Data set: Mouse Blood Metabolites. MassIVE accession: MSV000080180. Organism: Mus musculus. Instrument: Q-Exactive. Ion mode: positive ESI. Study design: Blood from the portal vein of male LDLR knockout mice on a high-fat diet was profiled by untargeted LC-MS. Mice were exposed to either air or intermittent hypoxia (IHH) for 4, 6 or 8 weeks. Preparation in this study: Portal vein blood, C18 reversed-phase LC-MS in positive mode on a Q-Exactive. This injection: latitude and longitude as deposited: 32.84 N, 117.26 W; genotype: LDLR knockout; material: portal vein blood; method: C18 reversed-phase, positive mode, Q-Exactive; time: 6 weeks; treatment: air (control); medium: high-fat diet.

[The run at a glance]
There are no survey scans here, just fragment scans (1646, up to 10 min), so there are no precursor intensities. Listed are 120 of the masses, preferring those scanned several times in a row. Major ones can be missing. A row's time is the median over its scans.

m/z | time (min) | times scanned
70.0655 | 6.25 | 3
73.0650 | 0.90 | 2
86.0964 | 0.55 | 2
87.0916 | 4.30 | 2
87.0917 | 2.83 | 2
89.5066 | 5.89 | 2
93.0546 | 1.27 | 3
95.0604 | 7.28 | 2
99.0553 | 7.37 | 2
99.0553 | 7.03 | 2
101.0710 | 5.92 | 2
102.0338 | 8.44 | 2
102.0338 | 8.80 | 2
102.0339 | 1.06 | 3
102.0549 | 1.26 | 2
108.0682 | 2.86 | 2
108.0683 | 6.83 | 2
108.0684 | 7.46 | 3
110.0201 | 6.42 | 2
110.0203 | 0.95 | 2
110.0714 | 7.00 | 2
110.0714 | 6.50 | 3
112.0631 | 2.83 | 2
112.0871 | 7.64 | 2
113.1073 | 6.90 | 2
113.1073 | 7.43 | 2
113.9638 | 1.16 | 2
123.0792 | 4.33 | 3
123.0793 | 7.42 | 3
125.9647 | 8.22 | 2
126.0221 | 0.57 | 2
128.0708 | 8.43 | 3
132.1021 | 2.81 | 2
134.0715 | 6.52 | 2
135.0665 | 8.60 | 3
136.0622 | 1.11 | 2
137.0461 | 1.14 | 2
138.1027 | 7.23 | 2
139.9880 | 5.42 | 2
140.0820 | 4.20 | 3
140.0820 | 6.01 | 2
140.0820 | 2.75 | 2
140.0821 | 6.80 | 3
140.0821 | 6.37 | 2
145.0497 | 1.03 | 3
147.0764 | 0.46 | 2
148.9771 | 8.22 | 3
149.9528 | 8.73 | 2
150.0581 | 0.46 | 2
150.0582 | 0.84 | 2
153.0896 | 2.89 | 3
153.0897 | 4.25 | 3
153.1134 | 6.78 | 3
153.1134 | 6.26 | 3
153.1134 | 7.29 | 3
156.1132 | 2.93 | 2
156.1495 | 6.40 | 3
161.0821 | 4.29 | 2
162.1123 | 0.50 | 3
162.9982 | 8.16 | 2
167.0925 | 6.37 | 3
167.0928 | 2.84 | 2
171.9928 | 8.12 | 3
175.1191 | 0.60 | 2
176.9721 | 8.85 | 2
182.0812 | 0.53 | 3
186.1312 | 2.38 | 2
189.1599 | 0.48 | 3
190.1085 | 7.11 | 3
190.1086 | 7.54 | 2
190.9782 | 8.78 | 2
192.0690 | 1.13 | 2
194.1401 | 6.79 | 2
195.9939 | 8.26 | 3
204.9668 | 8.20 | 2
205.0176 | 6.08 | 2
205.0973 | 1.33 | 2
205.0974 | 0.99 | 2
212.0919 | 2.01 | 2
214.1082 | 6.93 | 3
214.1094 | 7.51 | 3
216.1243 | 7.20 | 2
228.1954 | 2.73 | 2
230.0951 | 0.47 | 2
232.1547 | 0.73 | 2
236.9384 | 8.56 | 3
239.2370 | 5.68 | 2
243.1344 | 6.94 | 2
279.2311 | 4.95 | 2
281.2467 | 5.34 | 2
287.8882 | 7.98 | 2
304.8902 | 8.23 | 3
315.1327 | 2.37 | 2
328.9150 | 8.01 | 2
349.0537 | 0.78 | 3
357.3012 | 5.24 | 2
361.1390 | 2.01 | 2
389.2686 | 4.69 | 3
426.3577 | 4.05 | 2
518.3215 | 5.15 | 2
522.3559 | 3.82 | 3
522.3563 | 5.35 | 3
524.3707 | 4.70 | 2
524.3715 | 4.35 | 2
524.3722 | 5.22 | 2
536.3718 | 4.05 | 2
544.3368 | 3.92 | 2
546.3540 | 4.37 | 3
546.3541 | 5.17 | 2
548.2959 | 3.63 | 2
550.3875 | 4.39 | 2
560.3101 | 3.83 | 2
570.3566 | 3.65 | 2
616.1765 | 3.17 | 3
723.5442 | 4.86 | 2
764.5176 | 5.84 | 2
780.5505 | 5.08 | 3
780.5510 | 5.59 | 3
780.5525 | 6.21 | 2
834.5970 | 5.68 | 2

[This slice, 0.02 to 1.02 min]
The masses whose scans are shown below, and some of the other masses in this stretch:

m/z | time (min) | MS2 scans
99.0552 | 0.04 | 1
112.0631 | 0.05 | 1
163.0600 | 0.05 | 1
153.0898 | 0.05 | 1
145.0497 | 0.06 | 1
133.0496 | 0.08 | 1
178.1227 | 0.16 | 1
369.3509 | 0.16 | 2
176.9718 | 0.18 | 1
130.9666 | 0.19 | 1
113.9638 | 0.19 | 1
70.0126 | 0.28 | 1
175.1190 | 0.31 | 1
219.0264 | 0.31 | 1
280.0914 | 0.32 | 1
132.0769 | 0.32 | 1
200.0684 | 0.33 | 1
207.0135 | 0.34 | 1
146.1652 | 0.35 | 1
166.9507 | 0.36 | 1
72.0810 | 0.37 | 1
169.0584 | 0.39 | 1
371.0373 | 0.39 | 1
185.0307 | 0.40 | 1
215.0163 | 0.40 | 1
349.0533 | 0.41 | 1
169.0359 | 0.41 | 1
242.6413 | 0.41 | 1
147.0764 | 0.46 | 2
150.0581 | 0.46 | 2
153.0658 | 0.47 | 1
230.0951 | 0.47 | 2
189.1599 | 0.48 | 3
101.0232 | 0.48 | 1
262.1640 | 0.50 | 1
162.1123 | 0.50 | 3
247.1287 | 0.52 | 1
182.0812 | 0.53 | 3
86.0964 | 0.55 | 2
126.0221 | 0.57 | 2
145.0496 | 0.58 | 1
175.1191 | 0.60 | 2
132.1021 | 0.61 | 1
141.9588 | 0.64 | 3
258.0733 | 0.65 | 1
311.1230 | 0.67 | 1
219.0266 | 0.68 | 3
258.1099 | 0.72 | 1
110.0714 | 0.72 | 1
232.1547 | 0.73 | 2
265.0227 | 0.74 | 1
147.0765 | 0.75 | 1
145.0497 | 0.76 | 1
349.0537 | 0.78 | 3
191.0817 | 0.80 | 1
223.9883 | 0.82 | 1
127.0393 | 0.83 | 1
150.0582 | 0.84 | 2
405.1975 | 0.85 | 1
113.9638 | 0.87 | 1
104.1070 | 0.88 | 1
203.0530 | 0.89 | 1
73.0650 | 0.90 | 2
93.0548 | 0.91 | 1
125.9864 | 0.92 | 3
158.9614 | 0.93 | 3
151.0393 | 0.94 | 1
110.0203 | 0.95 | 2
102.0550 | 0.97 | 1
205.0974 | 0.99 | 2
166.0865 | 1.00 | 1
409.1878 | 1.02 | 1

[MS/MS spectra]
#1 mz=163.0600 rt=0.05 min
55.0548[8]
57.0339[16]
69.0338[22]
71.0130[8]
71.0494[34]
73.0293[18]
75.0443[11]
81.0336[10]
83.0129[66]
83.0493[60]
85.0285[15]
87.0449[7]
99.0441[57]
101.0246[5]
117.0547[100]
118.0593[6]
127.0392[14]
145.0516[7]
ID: The ion is C6H11O5+. (p = 1.00)

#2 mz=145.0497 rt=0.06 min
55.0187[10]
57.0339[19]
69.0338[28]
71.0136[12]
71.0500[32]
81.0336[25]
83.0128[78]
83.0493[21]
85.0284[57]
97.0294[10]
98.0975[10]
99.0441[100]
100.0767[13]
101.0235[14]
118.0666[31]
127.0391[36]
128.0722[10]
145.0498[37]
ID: The ion is C6H9O4+. (p = 1.00)

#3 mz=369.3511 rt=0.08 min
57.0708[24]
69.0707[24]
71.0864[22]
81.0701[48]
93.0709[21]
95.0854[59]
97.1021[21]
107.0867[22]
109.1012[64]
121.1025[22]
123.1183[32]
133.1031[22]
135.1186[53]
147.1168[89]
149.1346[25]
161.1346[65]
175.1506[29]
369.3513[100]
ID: The ion is C27H45+. (p = 1.00). Class: Steroids and steroid derivatives.
Ranked candidates:
- Cholestan-3-One, CC(C)CCCC(C)C1CCC2C3CCC4CC(=O)CCC4(C)C3CCC12C as [M+H-H2O]+, p=0.18
- 5-beta-cholestan-3-beta,6-beta-diol, CC(C)CCCC(C)C1CCC2C3CC(O)C4CC(O)CCC4(C)C3CCC12C as [M+H-2H2O]+, p=0.07
- 5beta-cholestane-3alpha,7alpha-diol, CC(C)CCCC(C)C1CCC2C3C(O)CC4CC(O)CCC4(C)C3CCC12C as [M+H-2H2O]+, p=0.06
- 5alpha-Hydroxycholesterol, CC(C)CCCC(C)C1CCC2C3CCC4(O)CC(O)CCC4(C)C3CCC12C as [M+H-2H2O]+, p=0.06
- CC(C)CCCC(C)C1CCC2C3CCC4CC(O)CC(O)C4(C)C3CCC12C as [M+H-2H2O]+, p=0.05
- none of these, p=0.58

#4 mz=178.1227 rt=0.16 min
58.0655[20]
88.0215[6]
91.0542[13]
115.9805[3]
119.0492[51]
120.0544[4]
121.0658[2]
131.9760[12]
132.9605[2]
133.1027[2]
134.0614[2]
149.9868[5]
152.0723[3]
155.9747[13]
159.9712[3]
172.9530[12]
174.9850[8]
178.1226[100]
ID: The ion is C11H16NO+. (p = 1.00).
Ranked candidates for C11H16NO [M]+:
- (2-formylphenyl)methyl-trimethylazanium, C[N+](C)(C)Cc1ccccc1C=O, p=0.18
- trimethyl(phenacyl)azanium, C[N+](C)(C)CC(=O)c1ccccc1, p=0.14
- (3-formylphenyl)methyl-trimethylazanium, C[N+](C)(C)Cc1cccc(C=O)c1, p=0.11
- (4-formylphenyl)methyl-trimethylazanium, C[N+](C)(C)Cc1ccc(C=O)cc1, p=0.05
- none of these, p=0.52

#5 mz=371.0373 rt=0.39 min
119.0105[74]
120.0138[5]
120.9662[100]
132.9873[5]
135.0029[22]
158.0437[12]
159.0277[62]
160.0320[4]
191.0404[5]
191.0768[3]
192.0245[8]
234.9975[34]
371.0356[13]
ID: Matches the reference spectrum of Inosine-5'-monophosphate. Formula C10H13N4O8P, ion [M+Na]+, structure Oc1ncnc2c1ncn2C1OC(COP(=O)(O)O)C(O)C1O.

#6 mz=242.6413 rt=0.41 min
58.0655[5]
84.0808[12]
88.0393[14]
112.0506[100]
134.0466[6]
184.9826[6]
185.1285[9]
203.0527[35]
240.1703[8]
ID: Unknown.

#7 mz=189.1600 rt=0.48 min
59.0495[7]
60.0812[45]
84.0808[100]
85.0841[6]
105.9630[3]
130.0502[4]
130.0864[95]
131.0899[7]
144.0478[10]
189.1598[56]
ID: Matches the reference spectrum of Nepsilon,nepsilon,nepsilon-trimethyllysine. Formula C9H20N2O2, ion [M+H]+, structure C[N+](C)(C)CCCCC(N)C(=O)[O-]. Belongs to Organic acids and derivatives > Carboxylic acids and derivatives.

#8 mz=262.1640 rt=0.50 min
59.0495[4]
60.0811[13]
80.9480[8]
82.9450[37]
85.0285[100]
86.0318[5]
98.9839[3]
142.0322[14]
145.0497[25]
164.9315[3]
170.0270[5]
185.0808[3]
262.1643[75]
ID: CAR 5:0;O, C12H23NO5, [M+H]+; acylcarnitine by its class-specific fragments.

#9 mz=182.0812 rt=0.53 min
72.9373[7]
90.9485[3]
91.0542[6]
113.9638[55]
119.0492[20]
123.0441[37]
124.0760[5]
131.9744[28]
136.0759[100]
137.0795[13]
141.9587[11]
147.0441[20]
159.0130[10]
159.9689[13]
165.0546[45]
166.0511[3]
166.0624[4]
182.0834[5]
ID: Best structure, with high confidence: Tyrosine, NC(Cc1ccc(O)cc1)C(=O)O (C9H11NO3, [M+H]+). (p = 0.93). Class: Carboxylic acids and derivatives.
Ranked candidates for C9H11NO3 [M+H]+:
- Tyrosine, NC(Cc1ccc(O)cc1)C(=O)O, p=0.93
- none of these, p=0.07

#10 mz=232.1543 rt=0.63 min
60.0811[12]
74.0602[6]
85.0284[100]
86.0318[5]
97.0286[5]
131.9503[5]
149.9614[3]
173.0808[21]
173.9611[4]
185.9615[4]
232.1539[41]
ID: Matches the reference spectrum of CAR 4:0: C11H21NO4, ion [M+H]+. (acylcarnitine)

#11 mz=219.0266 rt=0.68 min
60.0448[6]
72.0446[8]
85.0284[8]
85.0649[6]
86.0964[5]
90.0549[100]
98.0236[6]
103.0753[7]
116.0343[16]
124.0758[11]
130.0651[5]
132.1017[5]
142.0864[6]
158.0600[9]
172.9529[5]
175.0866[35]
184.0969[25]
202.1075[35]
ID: Fragments with one fitting formula: 116.0343 C4H6NO3+, 90.0549 C3H8NO2+, 85.0284 C4H5O2+, 72.0446 C3H6NO+, 60.0448 C2H6NO+.

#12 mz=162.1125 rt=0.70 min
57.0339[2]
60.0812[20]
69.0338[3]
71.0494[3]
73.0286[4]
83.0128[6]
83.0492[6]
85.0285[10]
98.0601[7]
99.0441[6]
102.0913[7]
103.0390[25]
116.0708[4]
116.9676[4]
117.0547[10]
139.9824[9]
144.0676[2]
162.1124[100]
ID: The ion is C7H16NO3+. (p = 1.00)

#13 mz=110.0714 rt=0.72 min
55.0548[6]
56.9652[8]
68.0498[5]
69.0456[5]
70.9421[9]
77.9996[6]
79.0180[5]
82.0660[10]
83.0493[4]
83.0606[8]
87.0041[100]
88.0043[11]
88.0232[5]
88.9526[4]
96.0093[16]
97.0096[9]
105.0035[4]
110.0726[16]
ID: Likely formula C5H7N3 ([M+H]+, ion C5H8N3+). Some main peaks are unassigned, so the spectrum may be mixed.

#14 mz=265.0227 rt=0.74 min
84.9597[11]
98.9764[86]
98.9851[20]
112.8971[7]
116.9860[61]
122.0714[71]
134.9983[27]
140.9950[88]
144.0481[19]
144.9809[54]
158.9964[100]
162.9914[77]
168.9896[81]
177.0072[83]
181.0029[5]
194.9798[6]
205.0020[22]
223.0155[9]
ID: Reads as metal adduct ion. (p = 0.51)

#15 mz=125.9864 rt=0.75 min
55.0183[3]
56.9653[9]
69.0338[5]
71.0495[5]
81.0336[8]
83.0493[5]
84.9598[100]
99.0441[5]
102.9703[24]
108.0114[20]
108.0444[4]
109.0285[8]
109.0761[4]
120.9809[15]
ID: Likely calcium adduct ion: CaC3H4NO2+. (p = 0.65)

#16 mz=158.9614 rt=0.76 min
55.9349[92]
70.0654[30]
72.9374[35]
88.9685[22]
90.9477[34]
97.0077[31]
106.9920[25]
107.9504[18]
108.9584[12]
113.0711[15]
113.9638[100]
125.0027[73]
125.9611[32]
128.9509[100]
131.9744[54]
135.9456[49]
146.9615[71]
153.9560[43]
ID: Reads as salt cluster ion. (p = 0.80)

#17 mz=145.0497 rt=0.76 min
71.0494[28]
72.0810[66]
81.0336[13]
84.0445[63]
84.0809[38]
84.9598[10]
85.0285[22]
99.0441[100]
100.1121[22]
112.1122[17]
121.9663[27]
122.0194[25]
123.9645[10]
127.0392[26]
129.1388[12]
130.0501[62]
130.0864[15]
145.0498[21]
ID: Precursor loses H2O to 127.0392, CH2O2 to 99.0441, C2H4O2 to 85.0285, C2H2O3 to 71.0494. Fragments with one fitting formula: 85.0285 C4H5O2+, 84.0445 C4H6NO+.

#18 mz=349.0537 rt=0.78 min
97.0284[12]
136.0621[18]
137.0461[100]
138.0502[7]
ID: [M+H]+ of C10H13N4O8P; best candidate, uncertain: Inosine-5'-monophosphate, O=c1nc[nH]c2c1ncn2C1OC(COP(=O)(O)O)C(O)C1O. (p = 0.68). Class: Purine nucleotides.
Ranked candidates for C10H13N4O8P [M+H]+:
- Inosine-5'-monophosphate, O=c1nc[nH]c2c1ncn2C1OC(COP(=O)(O)O)C(O)C1O, p=0.68
- none of these, p=0.32

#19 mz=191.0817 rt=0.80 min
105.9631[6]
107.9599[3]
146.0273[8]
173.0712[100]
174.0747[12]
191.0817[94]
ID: Likely formula C10H10N2O2 ([M+H]+, ion C10H11N2O2+). (p = 0.95).
Ranked candidates for C10H10N2O2 [M+H]+:
- Procodazole, O=C(O)CCc1nc2ccccc2[nH]1, p=0.25
- 2-[(1S)-1-hydroxyethyl]-1H-quinazolin-4-one, CC(O)c1nc(O)c2ccccc2n1, p=0.03
- none of these, p=0.72

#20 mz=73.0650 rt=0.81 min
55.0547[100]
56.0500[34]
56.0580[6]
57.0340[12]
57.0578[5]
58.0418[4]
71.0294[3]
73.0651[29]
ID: Precursor loses H2O to 55.0547. Likely formula C4H8O ([M+H]+, ion C4H9O+). (p = 0.99). Class: Organooxygen compounds.
Ranked candidates for C4H8O [M+H]+:
- 2-methylpropanal, CC(C)C=O, p=0.39
- Butanone, CCC(C)=O, p=0.11
- none of these, p=0.50

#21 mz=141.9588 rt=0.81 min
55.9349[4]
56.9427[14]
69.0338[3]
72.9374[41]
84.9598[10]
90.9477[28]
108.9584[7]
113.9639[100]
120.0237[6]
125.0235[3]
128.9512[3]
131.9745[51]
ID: Reads as inorganic or metal-containing ion. (p = 0.80)

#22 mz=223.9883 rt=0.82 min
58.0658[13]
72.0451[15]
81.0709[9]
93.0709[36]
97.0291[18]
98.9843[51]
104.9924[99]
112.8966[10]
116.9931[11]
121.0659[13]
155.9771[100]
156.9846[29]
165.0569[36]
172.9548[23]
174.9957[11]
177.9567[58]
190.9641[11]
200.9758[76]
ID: Reads as inorganic or metal-containing ion. A better scan would help confirm this. (p = 0.78)

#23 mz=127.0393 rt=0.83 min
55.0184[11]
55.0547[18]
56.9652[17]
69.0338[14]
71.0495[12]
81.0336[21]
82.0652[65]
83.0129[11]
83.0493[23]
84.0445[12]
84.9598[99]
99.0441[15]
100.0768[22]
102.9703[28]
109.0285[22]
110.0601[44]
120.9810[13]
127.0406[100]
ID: Precursor loses H2O to 109.0285, CO to 99.0441, CO2 to 83.0493, CH2O2 to 81.0336. Fragments with one fitting formula: 83.0129 C4H3O2+, 55.0547 C4H7+, 55.0184 C3H3O+.

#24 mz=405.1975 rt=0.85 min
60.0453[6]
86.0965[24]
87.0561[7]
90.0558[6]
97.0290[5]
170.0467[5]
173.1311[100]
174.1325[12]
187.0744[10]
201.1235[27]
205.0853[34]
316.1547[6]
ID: Likely formula C16H28N4O8 ([M+H]+, ion C16H29N4O8+).

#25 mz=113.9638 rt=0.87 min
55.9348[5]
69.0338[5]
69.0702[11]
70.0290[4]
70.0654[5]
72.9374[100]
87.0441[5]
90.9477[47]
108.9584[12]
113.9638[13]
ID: Likely iron adduct ion: FeC2H4NO+. (p = 0.97)

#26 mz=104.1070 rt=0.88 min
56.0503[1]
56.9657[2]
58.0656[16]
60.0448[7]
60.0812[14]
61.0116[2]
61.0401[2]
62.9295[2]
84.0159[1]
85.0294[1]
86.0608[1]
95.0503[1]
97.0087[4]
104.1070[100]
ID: Precursor loses C2H6O to 58.0656. Likely Choline, C[N+](C)(C)CCO (C5H14NO, [M]+). (p = 0.79). Class: Organonitrogen compounds. A better scan would help confirm this.
Ranked candidates for C5H14NO [M]+:
- Choline, C[N+](C)(C)CCO, p=0.79
- none of these, p=0.21

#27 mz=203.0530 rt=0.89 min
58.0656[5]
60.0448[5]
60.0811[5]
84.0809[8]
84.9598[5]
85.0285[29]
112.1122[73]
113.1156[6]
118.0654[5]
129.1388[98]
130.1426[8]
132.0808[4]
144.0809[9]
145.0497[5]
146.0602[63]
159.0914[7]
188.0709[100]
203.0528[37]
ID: Ion formula probably C6H12NaO6+. Some main peaks are unassigned, so the spectrum may be mixed.

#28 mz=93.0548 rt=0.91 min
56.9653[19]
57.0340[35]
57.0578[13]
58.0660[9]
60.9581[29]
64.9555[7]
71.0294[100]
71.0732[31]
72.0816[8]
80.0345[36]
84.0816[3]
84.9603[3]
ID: Precursor loses 2 H2O to 57.0340. The ion is C3H9O3+. Some main peaks are unassigned, so the spectrum may be mixed.

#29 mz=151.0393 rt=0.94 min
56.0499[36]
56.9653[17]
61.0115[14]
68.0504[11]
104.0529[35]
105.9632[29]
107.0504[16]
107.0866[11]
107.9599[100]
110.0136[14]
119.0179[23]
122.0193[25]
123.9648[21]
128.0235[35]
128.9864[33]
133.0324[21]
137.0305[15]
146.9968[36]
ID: Precursor loses CO2 to 107.0504. Ion formula probably C8H7O3+. A better scan would help confirm this. Some main peaks are unassigned, so the spectrum may be mixed.

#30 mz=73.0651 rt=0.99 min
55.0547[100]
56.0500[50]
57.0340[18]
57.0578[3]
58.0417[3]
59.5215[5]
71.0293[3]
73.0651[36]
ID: Precursor loses H2O to 55.0547. Likely formula C4H8O ([M+H]+, ion C4H9O+). (p = 0.98).
Ranked candidates for C4H8O [M+H]+:
- 2-methylpropanal, CC(C)C=O, p=0.39
- Butanone, CCC(C)=O, p=0.11
- none of these, p=0.50

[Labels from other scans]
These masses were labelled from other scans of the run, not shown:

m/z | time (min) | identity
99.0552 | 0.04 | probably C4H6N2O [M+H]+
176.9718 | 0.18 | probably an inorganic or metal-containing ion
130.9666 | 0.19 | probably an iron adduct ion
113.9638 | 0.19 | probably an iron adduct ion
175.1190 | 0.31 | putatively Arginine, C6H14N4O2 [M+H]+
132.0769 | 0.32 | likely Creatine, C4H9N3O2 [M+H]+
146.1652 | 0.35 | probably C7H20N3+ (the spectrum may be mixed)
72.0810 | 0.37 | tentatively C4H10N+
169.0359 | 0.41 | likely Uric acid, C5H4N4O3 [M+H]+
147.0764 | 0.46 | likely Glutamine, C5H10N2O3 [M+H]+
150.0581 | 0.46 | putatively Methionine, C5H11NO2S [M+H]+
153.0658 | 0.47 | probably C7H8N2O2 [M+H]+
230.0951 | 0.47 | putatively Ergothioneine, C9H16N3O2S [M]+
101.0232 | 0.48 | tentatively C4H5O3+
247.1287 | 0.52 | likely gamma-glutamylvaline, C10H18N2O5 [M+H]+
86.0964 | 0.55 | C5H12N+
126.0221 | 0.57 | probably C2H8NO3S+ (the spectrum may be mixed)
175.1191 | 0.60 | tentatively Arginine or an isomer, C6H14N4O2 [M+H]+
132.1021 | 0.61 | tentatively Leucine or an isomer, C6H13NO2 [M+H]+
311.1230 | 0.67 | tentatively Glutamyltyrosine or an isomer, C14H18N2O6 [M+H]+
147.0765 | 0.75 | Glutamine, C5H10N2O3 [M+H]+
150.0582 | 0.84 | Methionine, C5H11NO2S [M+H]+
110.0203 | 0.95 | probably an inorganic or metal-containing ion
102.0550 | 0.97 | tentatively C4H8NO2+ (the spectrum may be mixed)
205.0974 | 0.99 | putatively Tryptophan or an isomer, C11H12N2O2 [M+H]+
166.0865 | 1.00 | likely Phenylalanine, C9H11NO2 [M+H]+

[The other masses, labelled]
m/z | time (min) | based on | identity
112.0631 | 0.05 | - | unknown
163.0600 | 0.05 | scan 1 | C6H11O5+
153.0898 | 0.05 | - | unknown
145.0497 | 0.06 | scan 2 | C6H9O4+
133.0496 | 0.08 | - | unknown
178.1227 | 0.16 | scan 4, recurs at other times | C11H16NO+ (perhaps background, or a peak's tail)
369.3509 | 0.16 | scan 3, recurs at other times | C27H45+ (perhaps background, or a peak's tail)
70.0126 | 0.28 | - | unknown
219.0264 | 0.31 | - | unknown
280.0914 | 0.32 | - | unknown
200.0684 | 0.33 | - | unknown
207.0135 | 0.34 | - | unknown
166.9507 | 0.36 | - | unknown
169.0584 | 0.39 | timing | probably [M+Na]+ of the molecule that gives 147.0764 (likely Glutamine)
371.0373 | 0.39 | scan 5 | putatively Inosine-5'-monophosphate, C10H13N4O8P [M+Na]+
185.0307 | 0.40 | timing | probably [M+K]+ of the molecule that gives 147.0764 (likely Glutamine)
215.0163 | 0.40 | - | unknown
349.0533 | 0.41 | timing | probably [M+H]+ of the molecule that gives 371.0373 (putatively Inosine-5'-monophosphate)
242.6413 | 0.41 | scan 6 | unknown
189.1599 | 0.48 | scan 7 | putatively Nepsilon,nepsilon,nepsilon-trimethyllysine, C9H20N2O2 [M+H]+
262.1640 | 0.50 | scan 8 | CAR 5:0;O, C12H23NO5 [M+H]+
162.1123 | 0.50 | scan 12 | C7H16NO3+
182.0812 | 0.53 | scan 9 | Tyrosine, C9H11NO3 [M+H]+
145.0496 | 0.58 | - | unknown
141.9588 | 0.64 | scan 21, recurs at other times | probably an inorganic or metal-containing ion (perhaps background, or a peak's tail)
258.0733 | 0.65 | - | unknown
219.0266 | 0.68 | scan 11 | unknown
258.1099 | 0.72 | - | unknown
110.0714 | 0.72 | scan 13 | probably C5H7N3 [M+H]+ (the spectrum may be mixed)
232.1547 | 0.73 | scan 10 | putatively CAR 4:0, C11H21NO4 [M+H]+
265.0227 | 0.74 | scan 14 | probably a metal adduct ion
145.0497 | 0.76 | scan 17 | unknown
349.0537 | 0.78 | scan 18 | tentatively Inosine-5'-monophosphate, C10H13N4O8P [M+H]+
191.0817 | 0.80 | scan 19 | probably C10H10N2O2 [M+H]+
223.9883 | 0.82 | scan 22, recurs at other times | probably an inorganic or metal-containing ion (perhaps background, or a peak's tail)
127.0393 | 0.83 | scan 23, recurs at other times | unknown (perhaps background, or a peak's tail)
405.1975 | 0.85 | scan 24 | probably C16H28N4O8 [M+H]+
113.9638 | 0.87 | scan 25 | probably an iron adduct ion
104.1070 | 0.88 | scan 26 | likely Choline, C5H14NO [M]+
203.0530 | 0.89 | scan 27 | tentatively C6H12NaO6+ (the spectrum may be mixed)
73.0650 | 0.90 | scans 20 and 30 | probably C4H8O [M+H]+
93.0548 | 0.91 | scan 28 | probably C3H9O3+ (the spectrum may be mixed)
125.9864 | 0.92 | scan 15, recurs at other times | probably a calcium adduct ion (perhaps background, or a peak's tail)
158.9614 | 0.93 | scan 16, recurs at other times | probably a salt cluster ion (perhaps background, or a peak's tail)
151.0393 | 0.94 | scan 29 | tentatively C8H7O3+ (the spectrum may be mixed)
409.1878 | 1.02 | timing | probably [2M+H]+ of the molecule that gives 205.0974 (putatively Tryptophan or an isomer)

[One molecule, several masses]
- At 0.39 min, 2 masses probably come from one molecule, putatively Inosine-5'-monophosphate (C10H13N4O8P): 371.0373 [M+Na]+ and 349.0533 [M+H]+.
- At 0.46 min, 3 masses probably come from one molecule, likely Glutamine (C5H10N2O3): 147.0764 [M+H]+, 169.0584 [M+Na]+ and 185.0307 [M+K]+.
- At 0.99 min, 2 masses probably come from one molecule, putatively Tryptophan or an isomer (C11H12N2O2): 205.0974 [M+H]+ and 409.1878 [2M+H]+.